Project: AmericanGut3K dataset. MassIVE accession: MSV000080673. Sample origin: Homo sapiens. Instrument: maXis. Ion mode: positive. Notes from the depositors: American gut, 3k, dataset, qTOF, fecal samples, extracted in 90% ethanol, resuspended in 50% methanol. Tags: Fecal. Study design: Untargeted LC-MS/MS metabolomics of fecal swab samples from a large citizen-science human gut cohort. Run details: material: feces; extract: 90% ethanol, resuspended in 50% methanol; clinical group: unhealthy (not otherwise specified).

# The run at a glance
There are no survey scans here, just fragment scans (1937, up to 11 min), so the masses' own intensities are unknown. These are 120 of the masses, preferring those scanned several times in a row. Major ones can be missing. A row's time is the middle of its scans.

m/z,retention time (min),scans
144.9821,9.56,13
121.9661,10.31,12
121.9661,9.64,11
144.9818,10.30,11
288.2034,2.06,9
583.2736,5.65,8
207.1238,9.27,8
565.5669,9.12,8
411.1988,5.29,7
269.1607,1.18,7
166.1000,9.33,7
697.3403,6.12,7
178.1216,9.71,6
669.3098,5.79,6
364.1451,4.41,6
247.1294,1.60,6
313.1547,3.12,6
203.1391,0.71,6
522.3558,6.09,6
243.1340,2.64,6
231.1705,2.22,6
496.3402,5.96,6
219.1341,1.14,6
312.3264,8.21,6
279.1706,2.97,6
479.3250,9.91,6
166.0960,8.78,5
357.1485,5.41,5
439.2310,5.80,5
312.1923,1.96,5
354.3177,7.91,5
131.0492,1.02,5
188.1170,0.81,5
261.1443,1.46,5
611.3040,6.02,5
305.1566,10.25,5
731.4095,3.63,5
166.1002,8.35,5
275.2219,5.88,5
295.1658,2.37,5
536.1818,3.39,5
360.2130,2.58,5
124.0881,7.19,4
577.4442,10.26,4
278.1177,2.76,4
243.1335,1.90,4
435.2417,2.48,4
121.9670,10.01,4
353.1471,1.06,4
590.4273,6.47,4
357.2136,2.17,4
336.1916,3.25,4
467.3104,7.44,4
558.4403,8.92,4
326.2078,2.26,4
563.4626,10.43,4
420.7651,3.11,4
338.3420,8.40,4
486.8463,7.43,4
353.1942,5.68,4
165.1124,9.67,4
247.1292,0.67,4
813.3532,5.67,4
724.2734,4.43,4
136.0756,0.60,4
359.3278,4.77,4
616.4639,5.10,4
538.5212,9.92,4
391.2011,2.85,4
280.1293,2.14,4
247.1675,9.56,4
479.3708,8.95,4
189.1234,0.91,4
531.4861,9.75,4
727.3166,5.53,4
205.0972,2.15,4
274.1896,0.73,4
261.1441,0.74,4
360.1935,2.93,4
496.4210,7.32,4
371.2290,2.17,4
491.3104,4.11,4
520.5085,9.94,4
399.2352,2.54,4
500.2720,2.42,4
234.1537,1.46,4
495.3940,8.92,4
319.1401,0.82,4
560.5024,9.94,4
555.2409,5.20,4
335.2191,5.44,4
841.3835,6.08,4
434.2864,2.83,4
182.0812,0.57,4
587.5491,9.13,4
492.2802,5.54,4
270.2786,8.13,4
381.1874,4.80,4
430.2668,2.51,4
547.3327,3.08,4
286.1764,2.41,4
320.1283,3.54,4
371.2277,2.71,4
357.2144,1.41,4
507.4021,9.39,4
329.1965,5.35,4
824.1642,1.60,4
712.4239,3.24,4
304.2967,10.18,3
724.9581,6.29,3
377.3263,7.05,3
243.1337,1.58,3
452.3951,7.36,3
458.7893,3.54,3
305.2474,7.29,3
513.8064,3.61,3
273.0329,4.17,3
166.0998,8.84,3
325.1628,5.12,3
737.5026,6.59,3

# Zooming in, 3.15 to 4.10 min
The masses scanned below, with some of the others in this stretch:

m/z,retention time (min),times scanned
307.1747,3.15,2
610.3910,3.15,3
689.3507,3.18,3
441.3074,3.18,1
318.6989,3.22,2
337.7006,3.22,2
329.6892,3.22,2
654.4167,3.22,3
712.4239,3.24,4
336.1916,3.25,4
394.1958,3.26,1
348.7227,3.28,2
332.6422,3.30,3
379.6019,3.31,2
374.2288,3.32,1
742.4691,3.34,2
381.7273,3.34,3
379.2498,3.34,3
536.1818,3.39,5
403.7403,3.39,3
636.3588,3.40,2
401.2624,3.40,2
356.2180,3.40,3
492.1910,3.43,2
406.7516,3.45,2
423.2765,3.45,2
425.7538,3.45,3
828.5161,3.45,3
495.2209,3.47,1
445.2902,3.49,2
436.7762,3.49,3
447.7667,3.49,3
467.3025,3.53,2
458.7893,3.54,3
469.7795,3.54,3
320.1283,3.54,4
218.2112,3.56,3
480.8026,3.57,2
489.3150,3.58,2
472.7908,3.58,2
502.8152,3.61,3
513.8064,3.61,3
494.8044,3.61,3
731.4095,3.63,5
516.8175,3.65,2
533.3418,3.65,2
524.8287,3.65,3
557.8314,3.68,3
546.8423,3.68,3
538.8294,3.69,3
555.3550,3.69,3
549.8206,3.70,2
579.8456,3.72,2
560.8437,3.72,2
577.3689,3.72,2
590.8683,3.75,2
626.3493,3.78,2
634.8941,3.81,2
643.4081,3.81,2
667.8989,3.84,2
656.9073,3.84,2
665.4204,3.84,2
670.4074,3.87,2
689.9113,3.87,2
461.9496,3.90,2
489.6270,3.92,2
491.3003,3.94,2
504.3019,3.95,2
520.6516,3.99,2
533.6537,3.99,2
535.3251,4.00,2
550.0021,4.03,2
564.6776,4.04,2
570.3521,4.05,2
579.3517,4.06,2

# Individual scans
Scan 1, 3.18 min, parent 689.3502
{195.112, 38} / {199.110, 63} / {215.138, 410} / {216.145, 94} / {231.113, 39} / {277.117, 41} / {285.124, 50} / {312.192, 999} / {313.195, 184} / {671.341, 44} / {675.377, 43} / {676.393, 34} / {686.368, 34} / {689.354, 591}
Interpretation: C33H49N6O10+; most likely C33H48N6O10 as [M+H]+. No structure assigned. Estimated probability 0.94. Likely class: Polypeptides.
Chance of each structure for C33H48N6O10 [M+H]+:
  CC(C)C(NC(=O)C1CCCN1C(=O)C1CCCN1C(=O)C(NC(=O)C(Cc1ccccc1)NC(=O)C(N)CCC(=O)O)C(C)O)C(=O)O (in silico) (0.21)
  none of these (0.79)

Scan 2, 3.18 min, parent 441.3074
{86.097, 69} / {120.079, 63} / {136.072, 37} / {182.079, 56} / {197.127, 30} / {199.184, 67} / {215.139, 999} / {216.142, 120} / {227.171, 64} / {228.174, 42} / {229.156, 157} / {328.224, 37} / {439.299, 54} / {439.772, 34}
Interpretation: Tentative composition C22H41N4O5+. Estimated probability 0.59.

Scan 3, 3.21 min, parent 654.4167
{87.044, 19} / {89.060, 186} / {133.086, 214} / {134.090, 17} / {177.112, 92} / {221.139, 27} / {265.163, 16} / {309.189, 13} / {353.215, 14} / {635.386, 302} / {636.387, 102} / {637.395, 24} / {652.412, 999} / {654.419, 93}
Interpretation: [M+NH4]+ of C28H58O15; best candidate, uncertain: HO-PEG14-OH, OCCOCCOCCOCCOCCOCCOCCOCCOCCOCCOCCOCCOCCOCCO. What was isolated is the M+2 isotope of that ion. Estimated probability 0.69.

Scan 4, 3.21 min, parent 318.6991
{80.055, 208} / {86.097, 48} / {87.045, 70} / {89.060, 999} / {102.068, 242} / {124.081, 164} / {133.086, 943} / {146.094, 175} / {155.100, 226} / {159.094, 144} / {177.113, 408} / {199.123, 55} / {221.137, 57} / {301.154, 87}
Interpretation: By mass alone: 89.060 C4H9O2+, 87.045 C4H7O2+.

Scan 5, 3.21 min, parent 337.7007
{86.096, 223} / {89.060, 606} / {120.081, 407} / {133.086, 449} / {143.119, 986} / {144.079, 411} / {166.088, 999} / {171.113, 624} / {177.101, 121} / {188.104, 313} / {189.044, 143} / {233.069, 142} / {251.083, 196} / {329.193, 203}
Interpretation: By mass alone: 120.081 C8H10N+, 89.060 C4H9O2+, 86.096 C5H12N+.

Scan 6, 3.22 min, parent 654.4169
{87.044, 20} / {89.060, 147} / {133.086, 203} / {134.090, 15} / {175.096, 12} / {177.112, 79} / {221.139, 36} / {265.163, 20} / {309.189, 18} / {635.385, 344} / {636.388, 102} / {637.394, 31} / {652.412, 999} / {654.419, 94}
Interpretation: [M+NH4]+ of C28H58O15; best candidate, uncertain: HO-PEG14-OH, OCCOCCOCCOCCOCCOCCOCCOCCOCCOCCOCCOCCOCCOCCO. What was isolated is the M+2 isotope of that ion. Estimated probability 0.67.

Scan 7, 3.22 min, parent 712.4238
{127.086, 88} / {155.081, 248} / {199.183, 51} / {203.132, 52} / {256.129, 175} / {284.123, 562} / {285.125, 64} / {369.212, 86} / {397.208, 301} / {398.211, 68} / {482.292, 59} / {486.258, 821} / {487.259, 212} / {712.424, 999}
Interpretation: C33H58N7O10+; most likely C33H57N7O10 as [M+H]+. No structure assigned. Estimated probability 0.91. Likely class: Carboxylic acids and derivatives.

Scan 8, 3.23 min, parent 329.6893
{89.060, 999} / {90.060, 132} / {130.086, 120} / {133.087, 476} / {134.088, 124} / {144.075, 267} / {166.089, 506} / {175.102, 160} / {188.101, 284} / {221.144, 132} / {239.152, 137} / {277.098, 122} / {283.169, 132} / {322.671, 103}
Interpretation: By mass alone: 89.060 C4H9O2+.

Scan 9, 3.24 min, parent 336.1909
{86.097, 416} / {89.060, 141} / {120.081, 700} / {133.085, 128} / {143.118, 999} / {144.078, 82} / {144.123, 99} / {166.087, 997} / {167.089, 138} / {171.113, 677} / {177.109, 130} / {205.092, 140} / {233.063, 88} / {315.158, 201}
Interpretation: C17H26N3O4+; most likely C17H25N3O4 as [M+H]+. No structure assigned. Estimated probability 0.97.
Chance of each structure for C17H25N3O4 [M+H]+:
  Gly-Leu-Phe, CC(C)CC(NC(=O)CN)C(=O)NC(Cc1ccccc1)C(=O)O (0.30)
  Gly-Ile-Phe, CCC(C)C(NC(=O)CN)C(=O)NC(Cc1ccccc1)C(=O)O (0.07)
  none of these (0.63)

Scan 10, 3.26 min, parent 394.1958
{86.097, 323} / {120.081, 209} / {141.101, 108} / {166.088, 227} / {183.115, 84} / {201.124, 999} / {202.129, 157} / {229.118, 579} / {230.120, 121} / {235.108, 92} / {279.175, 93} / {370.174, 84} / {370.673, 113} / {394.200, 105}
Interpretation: C19H28N3O6+; most likely C19H27N3O6 as [M+H]+. No structure assigned. Estimated probability 0.94. Likely class: Polypeptides.
Chance of each structure for C19H27N3O6 [M+H]+:
  Asp-Ile-Phe, CCC(C)C(NC(=O)C(N)CC(=O)O)C(=O)NC(Cc1ccccc1)C(=O)O (0.52)
  Asp-Leu-Phe, CC(C)CC(NC(=O)C(N)CC(=O)O)C(=O)NC(Cc1ccccc1)C(=O)O (0.07)
  none of these (0.41)

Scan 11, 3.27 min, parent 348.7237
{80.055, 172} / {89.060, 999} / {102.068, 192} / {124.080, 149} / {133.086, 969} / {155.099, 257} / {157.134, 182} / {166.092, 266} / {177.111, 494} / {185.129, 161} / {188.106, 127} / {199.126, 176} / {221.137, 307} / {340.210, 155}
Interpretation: By mass alone: 133.086 C6H13O3+, 89.060 C4H9O2+.

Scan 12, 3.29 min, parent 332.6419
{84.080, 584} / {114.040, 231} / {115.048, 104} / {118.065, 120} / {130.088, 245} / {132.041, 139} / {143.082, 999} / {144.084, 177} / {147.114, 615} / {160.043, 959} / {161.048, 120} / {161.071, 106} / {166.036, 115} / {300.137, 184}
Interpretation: By mass alone: 118.065 C8H8N+, 84.080 C5H10N+.

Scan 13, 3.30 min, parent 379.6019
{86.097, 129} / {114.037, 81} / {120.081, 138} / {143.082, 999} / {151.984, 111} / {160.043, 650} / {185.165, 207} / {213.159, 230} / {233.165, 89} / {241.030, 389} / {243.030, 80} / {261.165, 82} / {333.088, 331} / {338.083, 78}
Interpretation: By mass alone: 120.081 C8H10N+, 86.097 C5H12N+.

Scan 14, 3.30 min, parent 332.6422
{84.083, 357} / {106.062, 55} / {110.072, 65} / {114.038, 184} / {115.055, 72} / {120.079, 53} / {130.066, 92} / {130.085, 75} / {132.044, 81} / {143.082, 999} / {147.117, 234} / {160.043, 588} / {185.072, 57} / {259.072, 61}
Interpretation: By mass alone: 130.066 C9H8N+, 115.055 C9H7+.

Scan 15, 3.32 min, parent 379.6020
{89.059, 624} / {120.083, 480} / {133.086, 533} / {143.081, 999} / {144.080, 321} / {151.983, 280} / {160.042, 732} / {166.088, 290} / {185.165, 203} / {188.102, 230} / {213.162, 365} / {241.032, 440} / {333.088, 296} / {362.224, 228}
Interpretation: By mass alone: 143.081 C6H11N2O2+, 89.059 C4H9O2+.

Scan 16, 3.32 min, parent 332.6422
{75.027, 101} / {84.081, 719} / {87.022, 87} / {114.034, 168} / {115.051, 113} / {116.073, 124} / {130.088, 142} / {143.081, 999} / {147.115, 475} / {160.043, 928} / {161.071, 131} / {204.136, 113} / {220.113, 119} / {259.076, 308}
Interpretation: By mass alone: 84.081 C5H10N+.

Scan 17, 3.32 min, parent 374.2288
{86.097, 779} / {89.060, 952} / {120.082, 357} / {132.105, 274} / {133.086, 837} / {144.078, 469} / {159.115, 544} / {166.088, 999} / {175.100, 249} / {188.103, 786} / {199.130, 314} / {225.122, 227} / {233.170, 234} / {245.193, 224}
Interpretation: Tentative composition C17H32N3O6+. This ion alone may not settle the call. Estimated probability 0.76.

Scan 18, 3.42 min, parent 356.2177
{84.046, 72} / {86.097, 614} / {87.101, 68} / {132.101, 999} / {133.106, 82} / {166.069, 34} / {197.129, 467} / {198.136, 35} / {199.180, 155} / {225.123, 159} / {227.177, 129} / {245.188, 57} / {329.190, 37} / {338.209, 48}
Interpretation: Composition C17H30N3O5+; not identified further. Estimated probability 1.00.

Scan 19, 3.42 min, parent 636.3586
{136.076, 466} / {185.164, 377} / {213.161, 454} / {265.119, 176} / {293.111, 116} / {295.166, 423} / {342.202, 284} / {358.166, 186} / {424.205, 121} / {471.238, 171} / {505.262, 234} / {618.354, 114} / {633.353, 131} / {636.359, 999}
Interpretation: C31H50N5O9+; most likely C31H49N5O9 as [M+H]+. No structure assigned. Estimated probability 0.78.
Chance of each structure for C31H49N5O9 [M+H]+:
  CCC(C)C(NC(=O)C(Cc1ccc(O)cc1)NC(=O)C(N)CC(=O)O)C(=O)NC(C(=O)NC(CC(C)C)C(=O)O)C(C)CC (0.09)
  CC(C)CC(N)C(=O)NC(C(=O)NC(CCC(=O)O)C(=O)NC(Cc1ccc(O)cc1)C(=O)NC(CC(C)C)C(=O)O)C(C)C (in silico) (0.05)
  CCC(C)C(NC(=O)C(CCC(=O)O)NC(=O)C(N)C(C)C)C(=O)NC(CC(C)C)C(=O)NC(Cc1ccc(O)cc1)C(=O)O (0.04)
  none of these (0.82)

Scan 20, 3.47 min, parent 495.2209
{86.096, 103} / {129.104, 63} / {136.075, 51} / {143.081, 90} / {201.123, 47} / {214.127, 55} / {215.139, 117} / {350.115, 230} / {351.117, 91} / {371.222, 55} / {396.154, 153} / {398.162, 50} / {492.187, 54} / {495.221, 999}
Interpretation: C24H32N4NaO6+; most likely C24H32N4O6 as [M+Na]+. No structure assigned. Estimated probability 0.90. Likely class: Polypeptides. This ion alone may not settle the call.

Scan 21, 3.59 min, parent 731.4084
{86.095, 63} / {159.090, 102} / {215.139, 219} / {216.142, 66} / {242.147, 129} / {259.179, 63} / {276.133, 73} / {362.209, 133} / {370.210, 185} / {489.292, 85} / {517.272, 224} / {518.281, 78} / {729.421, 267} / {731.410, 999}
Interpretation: C35H55N8O9+; most likely C35H54N8O9 as [M+H]+. No structure assigned. A better scan would help confirm this. Estimated probability 0.75.

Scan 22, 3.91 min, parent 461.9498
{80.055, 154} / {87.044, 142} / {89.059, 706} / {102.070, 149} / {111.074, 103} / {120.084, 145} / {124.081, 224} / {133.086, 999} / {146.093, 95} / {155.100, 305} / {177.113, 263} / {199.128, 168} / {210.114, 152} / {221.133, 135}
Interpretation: By mass alone: 89.059 C4H9O2+, 87.044 C4H7O2+.

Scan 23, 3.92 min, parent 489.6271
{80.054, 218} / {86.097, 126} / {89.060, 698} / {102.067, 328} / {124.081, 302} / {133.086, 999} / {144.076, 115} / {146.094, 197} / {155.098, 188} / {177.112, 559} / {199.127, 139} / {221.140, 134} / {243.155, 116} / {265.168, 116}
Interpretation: By mass alone: 133.086 C6H13O3+, 89.060 C4H9O2+, 86.097 C5H12N+.

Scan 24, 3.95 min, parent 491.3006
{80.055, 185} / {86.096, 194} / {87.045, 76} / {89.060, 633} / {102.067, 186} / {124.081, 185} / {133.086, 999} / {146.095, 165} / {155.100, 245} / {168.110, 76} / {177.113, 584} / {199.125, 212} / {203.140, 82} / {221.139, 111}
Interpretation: By mass alone: 89.060 C4H9O2+, 87.045 C4H7O2+, 86.096 C5H12N+.

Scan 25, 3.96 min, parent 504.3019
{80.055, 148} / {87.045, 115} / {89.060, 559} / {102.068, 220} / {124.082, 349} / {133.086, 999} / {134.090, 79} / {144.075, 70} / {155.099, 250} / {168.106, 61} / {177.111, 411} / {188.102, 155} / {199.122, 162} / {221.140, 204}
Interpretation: Tentative composition C21H46NO12+. A better scan would help confirm this. Estimated probability 0.80.

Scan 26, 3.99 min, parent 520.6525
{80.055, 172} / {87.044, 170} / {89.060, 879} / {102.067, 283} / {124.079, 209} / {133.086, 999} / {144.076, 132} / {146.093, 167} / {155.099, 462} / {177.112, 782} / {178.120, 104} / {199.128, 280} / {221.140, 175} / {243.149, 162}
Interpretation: By mass alone: 144.076 C5H10N3O2+, 89.060 C4H9O2+, 87.044 C4H7O2+.

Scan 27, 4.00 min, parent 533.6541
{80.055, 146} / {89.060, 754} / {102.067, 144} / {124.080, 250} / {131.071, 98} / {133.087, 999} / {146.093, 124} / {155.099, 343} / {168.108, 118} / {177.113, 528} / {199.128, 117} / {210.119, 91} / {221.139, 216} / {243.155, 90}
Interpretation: By mass alone: 133.087 C6H13O3+, 131.071 C6H11O3+, 89.060 C4H9O2+.

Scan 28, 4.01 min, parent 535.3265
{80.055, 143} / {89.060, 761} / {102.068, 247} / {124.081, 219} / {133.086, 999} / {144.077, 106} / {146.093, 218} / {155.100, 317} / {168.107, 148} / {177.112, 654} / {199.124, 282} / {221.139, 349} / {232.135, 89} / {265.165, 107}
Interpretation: Tentative composition C30H47O8+. A better scan would help confirm this. Estimated probability 0.85.

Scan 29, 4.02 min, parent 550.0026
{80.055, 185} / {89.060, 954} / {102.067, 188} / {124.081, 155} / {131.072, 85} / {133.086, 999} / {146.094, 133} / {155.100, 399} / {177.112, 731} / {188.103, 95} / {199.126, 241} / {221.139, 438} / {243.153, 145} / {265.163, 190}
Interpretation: By mass alone: 89.060 C4H9O2+.

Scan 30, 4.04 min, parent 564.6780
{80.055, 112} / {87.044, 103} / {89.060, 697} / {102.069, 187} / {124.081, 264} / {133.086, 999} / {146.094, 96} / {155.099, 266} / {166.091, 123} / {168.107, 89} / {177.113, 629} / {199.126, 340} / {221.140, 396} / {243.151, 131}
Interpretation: By mass alone: 89.060 C4H9O2+, 87.044 C4H7O2+.

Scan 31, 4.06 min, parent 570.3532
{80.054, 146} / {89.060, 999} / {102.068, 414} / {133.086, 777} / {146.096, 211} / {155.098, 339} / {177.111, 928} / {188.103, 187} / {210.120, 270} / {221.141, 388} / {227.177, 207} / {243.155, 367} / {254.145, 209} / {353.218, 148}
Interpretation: By mass alone: 146.096 C10H12N+, 89.060 C4H9O2+.

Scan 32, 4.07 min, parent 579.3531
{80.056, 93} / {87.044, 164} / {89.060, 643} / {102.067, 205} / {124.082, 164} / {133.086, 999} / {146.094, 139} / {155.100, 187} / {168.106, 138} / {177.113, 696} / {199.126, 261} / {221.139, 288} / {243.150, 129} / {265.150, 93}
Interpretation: Tentative composition C32H51O9+. A better scan would help confirm this. Estimated probability 0.80.

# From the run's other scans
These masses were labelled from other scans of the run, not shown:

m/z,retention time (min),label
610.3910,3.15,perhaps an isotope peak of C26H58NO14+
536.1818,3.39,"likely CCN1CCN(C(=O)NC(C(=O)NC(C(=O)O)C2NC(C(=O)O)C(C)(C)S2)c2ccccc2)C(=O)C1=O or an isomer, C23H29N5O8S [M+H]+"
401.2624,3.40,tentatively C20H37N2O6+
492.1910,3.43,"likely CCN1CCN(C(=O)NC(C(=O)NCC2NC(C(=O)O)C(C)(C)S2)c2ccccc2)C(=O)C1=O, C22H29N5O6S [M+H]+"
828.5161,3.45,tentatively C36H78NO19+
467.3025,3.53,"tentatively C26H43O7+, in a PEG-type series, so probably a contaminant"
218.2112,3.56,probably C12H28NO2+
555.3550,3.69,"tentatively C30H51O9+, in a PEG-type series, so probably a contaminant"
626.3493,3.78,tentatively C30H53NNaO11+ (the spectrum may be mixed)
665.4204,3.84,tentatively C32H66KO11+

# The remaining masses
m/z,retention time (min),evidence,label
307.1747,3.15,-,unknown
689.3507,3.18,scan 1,probably C33H48N6O10 [M+H]+
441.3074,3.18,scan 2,tentatively C22H41N4O5+
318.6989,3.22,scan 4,unknown
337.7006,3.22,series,"likely a PEG-type polymer or detergent, one of a series with steps of C2H4O"
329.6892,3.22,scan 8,unknown
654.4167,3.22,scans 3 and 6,perhaps an isotope peak of C28H62NO15+
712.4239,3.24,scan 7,probably C33H57N7O10 [M+H]+
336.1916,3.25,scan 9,probably C17H25N3O4 [M+H]+
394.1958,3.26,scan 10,probably C19H27N3O6 [M+H]+
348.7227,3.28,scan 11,unknown
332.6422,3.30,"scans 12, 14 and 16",unknown
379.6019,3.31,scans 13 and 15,unknown
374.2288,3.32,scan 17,tentatively C17H32N3O6+
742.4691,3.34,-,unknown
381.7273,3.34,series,"likely a PEG-type polymer or detergent, one of a series with steps of C2H4O"
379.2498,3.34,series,"likely a PEG-type polymer or detergent, one of a series with steps of C2H4O"
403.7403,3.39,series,"likely a PEG-type polymer or detergent, one of a series with steps of C2H4O"
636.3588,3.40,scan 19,probably C31H49N5O9 [M+H]+
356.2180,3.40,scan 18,C17H30N3O5+
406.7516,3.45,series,"likely a PEG-type polymer or detergent, one of a series with steps of C2H4O"
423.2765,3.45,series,"likely a PEG-type polymer or detergent, one of a series with steps of C2H4O"
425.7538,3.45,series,"likely a PEG-type polymer or detergent, one of a series with steps of C2H4O"
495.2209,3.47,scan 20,probably C24H32N4O6 [M+Na]+
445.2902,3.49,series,"likely a PEG-type polymer or detergent, one of a series with steps of C2H4O"
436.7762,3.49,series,"likely a PEG-type polymer or detergent, one of a series with steps of C2H4O"
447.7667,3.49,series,"likely a PEG-type polymer or detergent, one of a series with steps of C2H4O"
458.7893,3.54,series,"likely a PEG-type polymer or detergent, one of a series with steps of C2H4O"
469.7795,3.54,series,"likely a PEG-type polymer or detergent, one of a series with steps of C2H4O"
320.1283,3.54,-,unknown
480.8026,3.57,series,"likely a PEG-type polymer or detergent, one of a series with steps of C2H4O"
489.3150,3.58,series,"likely a PEG-type polymer or detergent, one of a series with steps of C2H4O"
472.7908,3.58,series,"likely a PEG-type polymer or detergent, one of a series with steps of C2H4O"
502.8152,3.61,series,"likely a PEG-type polymer or detergent, one of a series with steps of C2H4O"
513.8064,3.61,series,"likely a PEG-type polymer or detergent, one of a series with steps of C2H4O"
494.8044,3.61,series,"likely a PEG-type polymer or detergent, one of a series with steps of C2H4O"
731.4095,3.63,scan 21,probably C35H54N8O9 [M+H]+
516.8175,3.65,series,"likely a PEG-type polymer or detergent, one of a series with steps of C2H4O"
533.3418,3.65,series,"likely a PEG-type polymer or detergent, one of a series with steps of C2H4O"
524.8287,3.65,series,"likely a PEG-type polymer or detergent, one of a series with steps of C2H4O"
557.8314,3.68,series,"likely a PEG-type polymer or detergent, one of a series with steps of C2H4O"
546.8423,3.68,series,"likely a PEG-type polymer or detergent, one of a series with steps of C2H4O"
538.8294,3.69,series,"likely a PEG-type polymer or detergent, one of a series with steps of C2H4O"
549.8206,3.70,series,"likely a PEG-type polymer or detergent, one of a series with steps of C2H4O"
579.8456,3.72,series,"likely a PEG-type polymer or detergent, one of a series with steps of C2H4O"
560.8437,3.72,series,"likely a PEG-type polymer or detergent, one of a series with steps of C2H4O"
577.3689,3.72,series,"likely a PEG-type polymer or detergent, one of a series with steps of C2H4O"
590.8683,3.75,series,"likely a PEG-type polymer or detergent, one of a series with steps of C2H4O"
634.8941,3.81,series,"likely a PEG-type polymer or detergent, one of a series with steps of C2H4O"
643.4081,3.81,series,"likely a PEG-type polymer or detergent, one of a series with steps of C2H4O"
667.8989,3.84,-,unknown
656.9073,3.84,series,"likely a PEG-type polymer or detergent, one of a series with steps of C2H4O"
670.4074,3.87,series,"likely a PEG-type polymer or detergent, one of a series with steps of C2H4O"
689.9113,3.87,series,"likely a PEG-type polymer or detergent, one of a series with steps of C2H4O"
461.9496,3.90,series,"likely a PEG-type polymer or detergent, one of a series with steps of C2H4O"
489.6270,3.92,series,"likely a PEG-type polymer or detergent, one of a series with steps of C2H4O"
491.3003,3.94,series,"likely a PEG-type polymer or detergent, one of a series with steps of C2H4O"
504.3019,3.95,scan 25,"tentatively C21H46NO12+, in a PEG-type series, so probably a contaminant"
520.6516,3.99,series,"likely a PEG-type polymer or detergent, one of a series with steps of C2H4O"
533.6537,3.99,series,"likely a PEG-type polymer or detergent, one of a series with steps of C2H4O"
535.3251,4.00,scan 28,"tentatively C30H47O8+, in a PEG-type series, so probably a contaminant"
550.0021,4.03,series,"likely a PEG-type polymer or detergent, one of a series with steps of C2H4O"
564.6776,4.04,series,"likely a PEG-type polymer or detergent, one of a series with steps of C2H4O"
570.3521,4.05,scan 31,unknown
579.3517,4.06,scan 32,"tentatively C32H51O9+, in a PEG-type series, so probably a contaminant"